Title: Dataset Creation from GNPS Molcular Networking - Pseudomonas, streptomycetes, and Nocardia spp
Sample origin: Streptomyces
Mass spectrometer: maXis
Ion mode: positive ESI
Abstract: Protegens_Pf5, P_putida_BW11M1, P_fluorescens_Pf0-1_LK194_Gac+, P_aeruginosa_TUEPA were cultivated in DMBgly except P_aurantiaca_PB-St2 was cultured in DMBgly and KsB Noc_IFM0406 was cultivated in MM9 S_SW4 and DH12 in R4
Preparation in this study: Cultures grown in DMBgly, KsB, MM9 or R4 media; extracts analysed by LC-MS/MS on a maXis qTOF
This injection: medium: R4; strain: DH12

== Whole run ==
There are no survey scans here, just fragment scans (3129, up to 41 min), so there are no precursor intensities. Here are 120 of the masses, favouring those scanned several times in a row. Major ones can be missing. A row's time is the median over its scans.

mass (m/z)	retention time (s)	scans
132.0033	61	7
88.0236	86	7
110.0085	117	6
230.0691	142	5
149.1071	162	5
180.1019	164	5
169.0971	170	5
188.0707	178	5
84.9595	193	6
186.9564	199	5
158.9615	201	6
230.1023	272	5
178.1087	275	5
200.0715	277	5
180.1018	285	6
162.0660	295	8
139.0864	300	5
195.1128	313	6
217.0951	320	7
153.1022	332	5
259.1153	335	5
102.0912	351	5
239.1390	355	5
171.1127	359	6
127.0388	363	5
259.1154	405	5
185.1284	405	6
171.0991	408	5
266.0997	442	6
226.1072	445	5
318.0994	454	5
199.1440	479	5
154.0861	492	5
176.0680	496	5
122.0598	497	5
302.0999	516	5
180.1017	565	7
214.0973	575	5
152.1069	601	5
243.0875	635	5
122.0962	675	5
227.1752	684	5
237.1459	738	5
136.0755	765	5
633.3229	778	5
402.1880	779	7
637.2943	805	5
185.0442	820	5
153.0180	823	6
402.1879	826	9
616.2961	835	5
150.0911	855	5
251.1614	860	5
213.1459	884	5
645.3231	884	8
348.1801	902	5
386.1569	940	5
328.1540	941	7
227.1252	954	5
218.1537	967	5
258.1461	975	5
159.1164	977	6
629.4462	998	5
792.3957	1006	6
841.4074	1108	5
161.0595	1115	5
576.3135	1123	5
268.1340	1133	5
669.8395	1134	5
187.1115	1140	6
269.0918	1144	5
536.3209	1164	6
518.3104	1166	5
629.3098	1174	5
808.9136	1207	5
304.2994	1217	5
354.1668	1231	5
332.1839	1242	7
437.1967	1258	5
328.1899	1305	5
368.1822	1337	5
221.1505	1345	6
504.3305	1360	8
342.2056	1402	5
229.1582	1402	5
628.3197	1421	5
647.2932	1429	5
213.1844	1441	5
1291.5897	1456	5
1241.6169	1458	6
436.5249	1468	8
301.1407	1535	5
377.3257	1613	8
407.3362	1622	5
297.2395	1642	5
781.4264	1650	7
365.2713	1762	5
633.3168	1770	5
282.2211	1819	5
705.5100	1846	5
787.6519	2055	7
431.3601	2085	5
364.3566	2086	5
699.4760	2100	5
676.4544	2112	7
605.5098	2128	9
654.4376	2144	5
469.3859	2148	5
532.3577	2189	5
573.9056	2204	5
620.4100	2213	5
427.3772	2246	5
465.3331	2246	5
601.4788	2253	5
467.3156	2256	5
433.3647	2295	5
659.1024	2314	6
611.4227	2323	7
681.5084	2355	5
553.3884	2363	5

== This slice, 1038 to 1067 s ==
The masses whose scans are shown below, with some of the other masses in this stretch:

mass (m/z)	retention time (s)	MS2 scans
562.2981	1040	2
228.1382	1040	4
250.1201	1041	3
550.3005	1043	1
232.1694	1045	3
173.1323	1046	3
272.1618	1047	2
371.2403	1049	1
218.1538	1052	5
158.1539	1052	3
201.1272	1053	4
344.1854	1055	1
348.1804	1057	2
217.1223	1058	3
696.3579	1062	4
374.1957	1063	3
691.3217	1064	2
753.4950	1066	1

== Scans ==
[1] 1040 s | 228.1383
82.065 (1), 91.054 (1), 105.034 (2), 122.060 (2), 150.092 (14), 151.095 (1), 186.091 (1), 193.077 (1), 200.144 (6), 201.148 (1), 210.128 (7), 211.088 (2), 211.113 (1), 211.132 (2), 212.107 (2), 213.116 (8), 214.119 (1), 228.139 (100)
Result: Likely formula C15H17NO ([M+H]+, ion C15H18NO+).
Peaks: 228.139 = precursor; 213.116 = C14H15NO+•; 212.107 = C14H14NO+ (CH4 lost); 211.113 = C15H15O+ (NH3 lost); 210.128 = C15H16N+ (H2O lost); 200.144 = C14H18N+ (CO lost); 186.091 = C12H12NO+ (C3H6 lost); 150.092 = C9H12NO+ (C6H6 lost); 122.060 = C7H8NO+; 105.034 = C7H5O+; 91.054 = C7H7+; 82.065 = C5H8N+

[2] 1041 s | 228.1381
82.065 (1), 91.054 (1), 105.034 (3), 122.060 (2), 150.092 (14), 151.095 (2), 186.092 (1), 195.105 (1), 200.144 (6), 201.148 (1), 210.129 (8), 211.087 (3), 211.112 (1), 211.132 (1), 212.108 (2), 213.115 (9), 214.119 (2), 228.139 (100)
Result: Likely formula C15H17NO ([M+H]+, ion C15H18NO+).
Peaks: 228.139 = precursor; 213.115 = C14H15NO+•; 212.108 = C14H14NO+ (CH4 lost); 211.112 = C15H15O+ (NH3 lost); 210.129 = C15H16N+ (H2O lost); 200.144 = C14H18N+ (CO lost); 186.092 = C12H12NO+ (C3H6 lost); 150.092 = C9H12NO+ (C6H6 lost); 122.060 = C7H8NO+; 105.034 = C7H5O+; 91.054 = C7H7+; 82.065 = C5H8N+

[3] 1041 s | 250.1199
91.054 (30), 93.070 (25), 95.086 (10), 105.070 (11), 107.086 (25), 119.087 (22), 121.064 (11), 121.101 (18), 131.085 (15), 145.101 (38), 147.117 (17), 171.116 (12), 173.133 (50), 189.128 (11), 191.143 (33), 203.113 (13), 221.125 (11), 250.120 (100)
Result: Elutes with scan 1, and together they fit one molecule, C15H17NO, as [M+H]+ there and [M+Na]+ here. That would make the ion C15H17NNaO+.
Peaks: 250.120 = precursor; 173.133 = C13H17+ (C2NNaO lost); 171.116 = C13H15+ (C2H2NNaO lost); 147.117 = C11H15+; 145.101 = C11H13+; 121.101 = C9H13+; 121.064 = C8H9O+; 107.086 = C8H11+; 105.070 = C8H9+; 95.086 = C7H11+; 93.070 = C7H9+; 91.054 = C7H7+

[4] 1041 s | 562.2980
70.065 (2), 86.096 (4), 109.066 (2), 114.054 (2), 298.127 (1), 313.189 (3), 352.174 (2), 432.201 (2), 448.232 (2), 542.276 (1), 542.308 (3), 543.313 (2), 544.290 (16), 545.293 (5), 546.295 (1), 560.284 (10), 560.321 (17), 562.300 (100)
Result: Likely formula C28H45NO9 ([M+Na]+, ion C28H45NNaO9+).

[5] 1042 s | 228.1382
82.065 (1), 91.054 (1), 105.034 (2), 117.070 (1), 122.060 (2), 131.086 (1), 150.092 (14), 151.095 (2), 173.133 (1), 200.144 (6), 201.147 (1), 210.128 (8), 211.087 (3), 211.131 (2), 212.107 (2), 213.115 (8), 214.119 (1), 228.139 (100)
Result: Composition C15H18NO+; not identified further.
Peaks: 228.139 = precursor; 213.115 = C14H15NO+•; 212.107 = C14H14NO+ (CH4 lost); 210.128 = C15H16N+ (H2O lost); 200.144 = C14H18N+ (CO lost); 173.133 = C13H17+ (C2HNO lost); 150.092 = C9H12NO+ (C6H6 lost); 131.086 = C10H11+ (C5H7NO lost); 122.060 = C7H8NO+; 117.070 = C9H9+; 105.034 = C7H5O+; 91.054 = C7H7+; 82.065 = C5H8N+

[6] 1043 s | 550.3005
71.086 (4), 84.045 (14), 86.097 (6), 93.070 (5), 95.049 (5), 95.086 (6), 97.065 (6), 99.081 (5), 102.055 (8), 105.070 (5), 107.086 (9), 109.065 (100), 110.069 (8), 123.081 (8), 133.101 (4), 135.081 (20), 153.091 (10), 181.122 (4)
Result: Ranked ion formulas (unconfirmed): C29H44NO9+, score 0.84. Under C29H44NO9+: assigned product ions: 181.122 C11H17O2+, 153.091 C9H13O2+, 135.081 C9H11O+, 133.101 C10H13+, 123.081 C8H11O+, 109.065 C7H9O+, 107.086 C8H11+, 105.070 C8H9+, 99.081 C6H11O+, 97.065 C6H9O+, 95.086 C7H11+, 95.049 C6H7O+, 93.070 C7H9+, 71.086 C5H11+. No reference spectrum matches.

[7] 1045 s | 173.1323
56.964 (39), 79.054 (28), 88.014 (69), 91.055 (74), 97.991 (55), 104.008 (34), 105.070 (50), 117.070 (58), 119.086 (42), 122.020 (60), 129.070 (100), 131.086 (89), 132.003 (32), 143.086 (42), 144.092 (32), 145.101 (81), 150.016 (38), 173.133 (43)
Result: Composition C13H17+; not identified further.
Peaks: 173.133 = precursor; 145.101 = C11H13+ (C2H4 lost); 143.086 = C11H11+ (C2H6 lost); 131.086 = C10H11+ (C3H6 lost); 129.070 = C10H9+ (C3H8 lost); 119.086 = C9H11+ (C4H6 lost); 117.070 = C9H9+ (C4H8 lost); 105.070 = C8H9+ (C5H8 lost); 91.055 = C7H7+ (C6H10 lost); 79.054 = C6H7+ (C7H10 lost)

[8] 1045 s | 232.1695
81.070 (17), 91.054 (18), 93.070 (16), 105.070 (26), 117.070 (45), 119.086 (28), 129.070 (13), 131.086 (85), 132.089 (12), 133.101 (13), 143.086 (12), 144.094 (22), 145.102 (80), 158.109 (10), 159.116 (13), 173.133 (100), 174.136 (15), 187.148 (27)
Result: Composition C15H22NO+; not identified further.
Peaks: 187.148 = C14H19+ (CH3NO lost); 173.133 = C13H17+ (C2H5NO lost); 159.116 = C12H15+ (C3H7NO lost); 158.109 = C12H14+•; 145.102 = C11H13+ (C4H9NO lost); 144.094 = C11H12+•; 143.086 = C11H11+ (C4H11NO lost); 133.101 = C10H13+ (C5H9NO lost); 131.086 = C10H11+; 129.070 = C10H9+; 119.086 = C9H11+; 117.070 = C9H9+; 105.070 = C8H9+; 93.070 = C7H9+; 91.054 = C7H7+; 81.070 = C6H9+

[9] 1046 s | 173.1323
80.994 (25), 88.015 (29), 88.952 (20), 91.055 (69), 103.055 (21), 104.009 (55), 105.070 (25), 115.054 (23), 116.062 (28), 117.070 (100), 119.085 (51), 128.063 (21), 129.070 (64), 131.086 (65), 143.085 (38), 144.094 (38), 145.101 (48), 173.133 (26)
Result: Composition C13H17+; not identified further.
Peaks: 173.133 = precursor; 145.101 = C11H13+ (C2H4 lost); 144.094 = C11H12+•; 143.085 = C11H11+ (C2H6 lost); 131.086 = C10H11+ (C3H6 lost); 129.070 = C10H9+ (C3H8 lost); 119.085 = C9H11+ (C4H6 lost); 117.070 = C9H9+ (C4H8 lost); 116.062 = C9H8+•; 115.054 = C9H7+ (C4H10 lost); 105.070 = C8H9+ (C5H8 lost); 103.055 = C8H7+ (C5H10 lost); 91.055 = C7H7+ (C6H10 lost)

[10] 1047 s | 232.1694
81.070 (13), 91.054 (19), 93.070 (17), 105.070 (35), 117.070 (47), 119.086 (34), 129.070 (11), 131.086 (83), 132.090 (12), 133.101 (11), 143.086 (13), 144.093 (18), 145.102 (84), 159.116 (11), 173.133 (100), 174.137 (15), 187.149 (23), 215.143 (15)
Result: Composition C15H22NO+; not identified further.
Peaks: 215.143 = C15H19O+ (NH3 lost); 187.149 = C14H19+ (CH3NO lost); 173.133 = C13H17+ (C2H5NO lost); 145.102 = C11H13+ (C4H9NO lost); 144.093 = C11H12+•; 143.086 = C11H11+ (C4H11NO lost); 133.101 = C10H13+ (C5H9NO lost); 131.086 = C10H11+; 129.070 = C10H9+; 119.086 = C9H11+; 117.070 = C9H9+; 105.070 = C8H9+; 93.070 = C7H9+; 91.054 = C7H7+; 81.070 = C6H9+

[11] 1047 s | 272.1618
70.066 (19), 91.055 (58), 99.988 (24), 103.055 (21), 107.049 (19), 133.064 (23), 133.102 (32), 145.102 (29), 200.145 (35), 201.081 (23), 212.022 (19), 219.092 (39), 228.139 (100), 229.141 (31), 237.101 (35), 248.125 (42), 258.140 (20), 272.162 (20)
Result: By mass alone: 145.102 C11H13+, 133.102 C10H13+, 103.055 C8H7+, 91.055 C7H7+, 70.066 C4H8N+. Possible markers: 91.055 (benzyl or tropylium), 70.066 (proline immonium). Formula: undetermined. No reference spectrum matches.

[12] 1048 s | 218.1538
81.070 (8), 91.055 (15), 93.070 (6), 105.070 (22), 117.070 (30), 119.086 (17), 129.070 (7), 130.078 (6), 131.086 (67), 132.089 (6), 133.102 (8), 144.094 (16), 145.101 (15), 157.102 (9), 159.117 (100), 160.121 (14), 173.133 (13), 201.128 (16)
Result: Composition C14H20NO+; not identified further.
Peaks: 201.128 = C14H17O+ (NH3 lost); 173.133 = C13H17+ (CH3NO lost); 159.117 = C12H15+ (C2H5NO lost); 157.102 = C12H13+ (C2H7NO lost); 145.101 = C11H13+ (C3H7NO lost); 144.094 = C11H12+•; 133.102 = C10H13+ (C4H7NO lost); 131.086 = C10H11+ (C4H9NO lost); 129.070 = C10H9+ (C4H11NO lost); 119.086 = C9H11+ (C5H9NO lost); 117.070 = C9H9+; 105.070 = C8H9+; 93.070 = C7H9+; 91.055 = C7H7+; 81.070 = C6H9+

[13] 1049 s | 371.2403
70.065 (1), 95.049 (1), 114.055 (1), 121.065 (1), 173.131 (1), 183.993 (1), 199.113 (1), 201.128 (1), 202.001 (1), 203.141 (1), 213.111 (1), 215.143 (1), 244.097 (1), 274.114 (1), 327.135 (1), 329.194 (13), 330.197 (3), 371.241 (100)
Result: Neutral losses: C3H6 to 329.194. By mass alone: 114.055 C5H8NO2+, 70.065 C4H8N+. Formula: undetermined. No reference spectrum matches.

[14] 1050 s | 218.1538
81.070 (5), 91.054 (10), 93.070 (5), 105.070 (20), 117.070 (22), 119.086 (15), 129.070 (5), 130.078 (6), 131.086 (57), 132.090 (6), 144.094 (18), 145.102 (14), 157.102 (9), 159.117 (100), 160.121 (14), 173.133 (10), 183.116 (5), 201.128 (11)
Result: Composition C14H20NO+; not identified further.
Peaks: 201.128 = C14H17O+ (NH3 lost); 183.116 = C14H15+ (H2O + NH3 lost); 173.133 = C13H17+ (CH3NO lost); 159.117 = C12H15+ (C2H5NO lost); 157.102 = C12H13+ (C2H7NO lost); 145.102 = C11H13+ (C3H7NO lost); 144.094 = C11H12+•; 131.086 = C10H11+ (C4H9NO lost); 129.070 = C10H9+ (C4H11NO lost); 119.086 = C9H11+ (C5H9NO lost); 117.070 = C9H9+; 105.070 = C8H9+; 93.070 = C7H9+; 91.054 = C7H7+; 81.070 = C6H9+

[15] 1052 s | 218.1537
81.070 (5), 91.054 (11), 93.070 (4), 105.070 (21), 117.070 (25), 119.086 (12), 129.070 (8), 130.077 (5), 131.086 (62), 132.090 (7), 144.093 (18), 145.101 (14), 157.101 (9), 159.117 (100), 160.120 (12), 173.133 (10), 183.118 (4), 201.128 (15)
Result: Composition C14H20NO+; not identified further.
Peaks: 201.128 = C14H17O+ (NH3 lost); 183.118 = C14H15+ (H2O + NH3 lost); 173.133 = C13H17+ (CH3NO lost); 159.117 = C12H15+ (C2H5NO lost); 157.101 = C12H13+ (C2H7NO lost); 145.101 = C11H13+ (C3H7NO lost); 144.093 = C11H12+•; 131.086 = C10H11+ (C4H9NO lost); 129.070 = C10H9+ (C4H11NO lost); 119.086 = C9H11+ (C5H9NO lost); 117.070 = C9H9+; 105.070 = C8H9+; 93.070 = C7H9+; 91.054 = C7H7+; 81.070 = C6H9+

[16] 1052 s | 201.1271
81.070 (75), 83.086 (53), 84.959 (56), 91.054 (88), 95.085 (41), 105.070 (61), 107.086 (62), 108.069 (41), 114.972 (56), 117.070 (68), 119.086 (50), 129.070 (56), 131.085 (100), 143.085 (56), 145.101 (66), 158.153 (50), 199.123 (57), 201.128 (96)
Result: Best ion formula, uncertain: C14H17O+.
Peaks: 145.101 = C11H13+ (C3H4O lost); 143.085 = C11H11+ (C3H6O lost); 131.085 = C10H11+ (C4H6O lost); 129.070 = C10H9+ (C4H8O lost); 119.086 = C9H11+ (C5H6O lost); 117.070 = C9H9+ (C5H8O lost); 107.086 = C8H11+ (C6H6O lost); 105.070 = C8H9+ (C6H8O lost); 95.085 = C7H11+; 91.054 = C7H7+; 83.086 = C6H11+; 81.070 = C6H9+

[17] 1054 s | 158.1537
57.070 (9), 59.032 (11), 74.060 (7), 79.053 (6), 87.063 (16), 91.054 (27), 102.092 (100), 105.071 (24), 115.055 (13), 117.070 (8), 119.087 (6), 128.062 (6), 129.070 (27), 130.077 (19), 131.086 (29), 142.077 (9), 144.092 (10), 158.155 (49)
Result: Composition C9H20NO+; not identified further. Much of the strong signal is not assigned to this ion.

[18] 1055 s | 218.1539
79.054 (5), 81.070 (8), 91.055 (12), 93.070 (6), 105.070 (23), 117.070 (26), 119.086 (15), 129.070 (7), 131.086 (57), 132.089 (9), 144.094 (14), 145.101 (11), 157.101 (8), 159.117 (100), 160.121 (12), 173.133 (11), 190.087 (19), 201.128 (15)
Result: Composition C14H20NO+; not identified further.
Peaks: 201.128 = C14H17O+ (NH3 lost); 173.133 = C13H17+ (CH3NO lost); 159.117 = C12H15+ (C2H5NO lost); 157.101 = C12H13+ (C2H7NO lost); 145.101 = C11H13+ (C3H7NO lost); 144.094 = C11H12+•; 131.086 = C10H11+ (C4H9NO lost); 129.070 = C10H9+ (C4H11NO lost); 119.086 = C9H11+ (C5H9NO lost); 117.070 = C9H9+; 105.070 = C8H9+; 93.070 = C7H9+; 91.055 = C7H7+; 81.070 = C6H9+; 79.054 = C6H7+

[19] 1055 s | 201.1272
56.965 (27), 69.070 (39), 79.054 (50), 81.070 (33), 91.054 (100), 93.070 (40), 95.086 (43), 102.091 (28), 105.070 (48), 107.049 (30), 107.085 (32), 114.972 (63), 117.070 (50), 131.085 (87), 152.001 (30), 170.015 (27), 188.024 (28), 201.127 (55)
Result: Composition C14H17O+; not identified further.
Peaks: 201.127 = precursor; 131.085 = C10H11+ (C4H6O lost); 117.070 = C9H9+ (C5H8O lost); 107.085 = C8H11+ (C6H6O lost); 107.049 = C7H7O+ (C7H10 lost); 105.070 = C8H9+ (C6H8O lost); 95.086 = C7H11+; 93.070 = C7H9+; 91.054 = C7H7+; 81.070 = C6H9+; 79.054 = C6H7+; 69.070 = C5H9+

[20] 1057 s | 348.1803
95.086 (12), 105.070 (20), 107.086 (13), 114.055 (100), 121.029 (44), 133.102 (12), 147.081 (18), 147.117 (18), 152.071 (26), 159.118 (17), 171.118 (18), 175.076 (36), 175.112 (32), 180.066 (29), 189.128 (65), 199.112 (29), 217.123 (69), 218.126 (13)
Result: Likely formula C19H25NO5 ([M+H]+, ion C19H26NO5+).
Peaks: 217.123 = C14H17O2+; 199.112 = C14H15O+; 189.128 = C13H17O+; 180.066 = C9H10NO3+; 175.112 = C12H15O+; 175.076 = C11H11O2+; 171.118 = C13H15+; 159.118 = C12H15+; 152.071 = C8H10NO2+; 147.117 = C11H15+; 147.081 = C10H11O+; 133.102 = C10H13+; 121.029 = C7H5O2+; 114.055 = C5H8NO2+; 107.086 = C8H11+; 105.070 = C8H9+; 95.086 = C7H11+

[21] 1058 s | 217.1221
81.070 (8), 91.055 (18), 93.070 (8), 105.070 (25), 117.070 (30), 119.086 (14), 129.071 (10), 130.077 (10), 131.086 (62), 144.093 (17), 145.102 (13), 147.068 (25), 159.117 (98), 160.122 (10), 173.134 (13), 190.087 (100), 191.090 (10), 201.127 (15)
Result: Best ion formula, uncertain: C14H17O2+.
Peaks: 173.134 = C13H17+ (CO2 lost); 159.117 = C12H15+ (C2H2O2 lost); 145.102 = C11H13+ (C3H4O2 lost); 144.093 = C11H12+•; 131.086 = C10H11+ (C4H6O2 lost); 129.071 = C10H9+ (C4H8O2 lost); 119.086 = C9H11+ (C5H6O2 lost); 117.070 = C9H9+; 105.070 = C8H9+; 93.070 = C7H9+; 91.055 = C7H7+; 81.070 = C6H9+

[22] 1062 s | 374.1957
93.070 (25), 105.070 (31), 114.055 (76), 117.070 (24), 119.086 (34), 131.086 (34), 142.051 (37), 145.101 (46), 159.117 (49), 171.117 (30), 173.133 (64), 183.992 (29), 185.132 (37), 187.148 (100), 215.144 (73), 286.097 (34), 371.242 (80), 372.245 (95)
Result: Composition C21H28NO5+; not identified further.
Peaks: 215.144 = C15H19O+; 187.148 = C14H19+; 185.132 = C14H17+; 173.133 = C13H17+; 171.117 = C13H15+; 159.117 = C12H15+; 145.101 = C11H13+; 142.051 = C6H8NO3+; 131.086 = C10H11+; 119.086 = C9H11+; 117.070 = C9H9+; 114.055 = C5H8NO2+; 105.070 = C8H9+; 93.070 = C7H9+

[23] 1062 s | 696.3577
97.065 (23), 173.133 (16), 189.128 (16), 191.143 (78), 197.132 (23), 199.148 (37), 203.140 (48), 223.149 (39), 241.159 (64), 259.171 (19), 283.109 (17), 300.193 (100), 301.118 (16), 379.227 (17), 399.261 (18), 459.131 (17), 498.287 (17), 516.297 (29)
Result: Neutral losses: C6H12O6 to 516.297. By mass alone: 173.133 C13H17+, 97.065 C6H9O+. Formula: undetermined. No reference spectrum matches.

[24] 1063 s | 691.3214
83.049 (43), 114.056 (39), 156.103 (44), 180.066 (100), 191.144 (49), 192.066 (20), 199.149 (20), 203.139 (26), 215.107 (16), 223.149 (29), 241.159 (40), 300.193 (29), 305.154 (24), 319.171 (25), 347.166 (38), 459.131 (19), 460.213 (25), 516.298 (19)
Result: By mass alone: 156.103 C8H14NO2+, 114.056 C5H8NO2+, 83.049 C5H7O+. Ranked ion formulas (unconfirmed): C38H47N2O10+, score 0.19. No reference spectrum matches.

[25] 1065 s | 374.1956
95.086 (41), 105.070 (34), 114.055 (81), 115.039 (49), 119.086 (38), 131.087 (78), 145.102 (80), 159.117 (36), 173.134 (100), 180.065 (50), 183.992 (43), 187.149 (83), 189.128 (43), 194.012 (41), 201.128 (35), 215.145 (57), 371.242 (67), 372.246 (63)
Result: Composition C21H28NO5+; not identified further.
Peaks: 201.128 = C14H17O+; 189.128 = C13H17O+; 187.149 = C14H19+; 180.065 = C9H10NO3+; 173.134 = C13H17+; 159.117 = C12H15+; 145.102 = C11H13+; 131.087 = C10H11+; 119.086 = C9H11+; 115.039 = C5H7O3+; 114.055 = C5H8NO2+; 105.070 = C8H9+; 95.086 = C7H11+

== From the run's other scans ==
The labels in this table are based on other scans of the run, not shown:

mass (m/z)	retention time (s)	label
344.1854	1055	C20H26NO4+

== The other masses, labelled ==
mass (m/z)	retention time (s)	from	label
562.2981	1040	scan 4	probably C28H45NO9 [M+Na]+
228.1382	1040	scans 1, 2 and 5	probably C15H17NO [M+H]+
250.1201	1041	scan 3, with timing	probably [M+Na]+ of the molecule that gives 228.1382 (C15H17NO)
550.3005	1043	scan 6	unlabelled
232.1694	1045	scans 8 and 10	C15H22NO+
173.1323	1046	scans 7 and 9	C13H17+
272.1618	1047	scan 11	unlabelled
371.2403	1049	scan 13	unlabelled
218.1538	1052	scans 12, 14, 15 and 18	C14H20NO+
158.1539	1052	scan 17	probably C9H20NO+ (the spectrum may be mixed)
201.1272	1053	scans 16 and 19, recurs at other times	tentatively C14H17O+ (perhaps background, or a peak's tail)
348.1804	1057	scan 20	probably C19H25NO5 [M+H]+
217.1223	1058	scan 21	tentatively C14H17O2+
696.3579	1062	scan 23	unlabelled
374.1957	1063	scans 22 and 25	C21H28NO5+
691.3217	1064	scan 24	unlabelled
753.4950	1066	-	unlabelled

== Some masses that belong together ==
- At 1040 s, 2 masses probably come from one molecule, C15H17NO: 228.1382 [M+H]+ and 250.1201 [M+Na]+.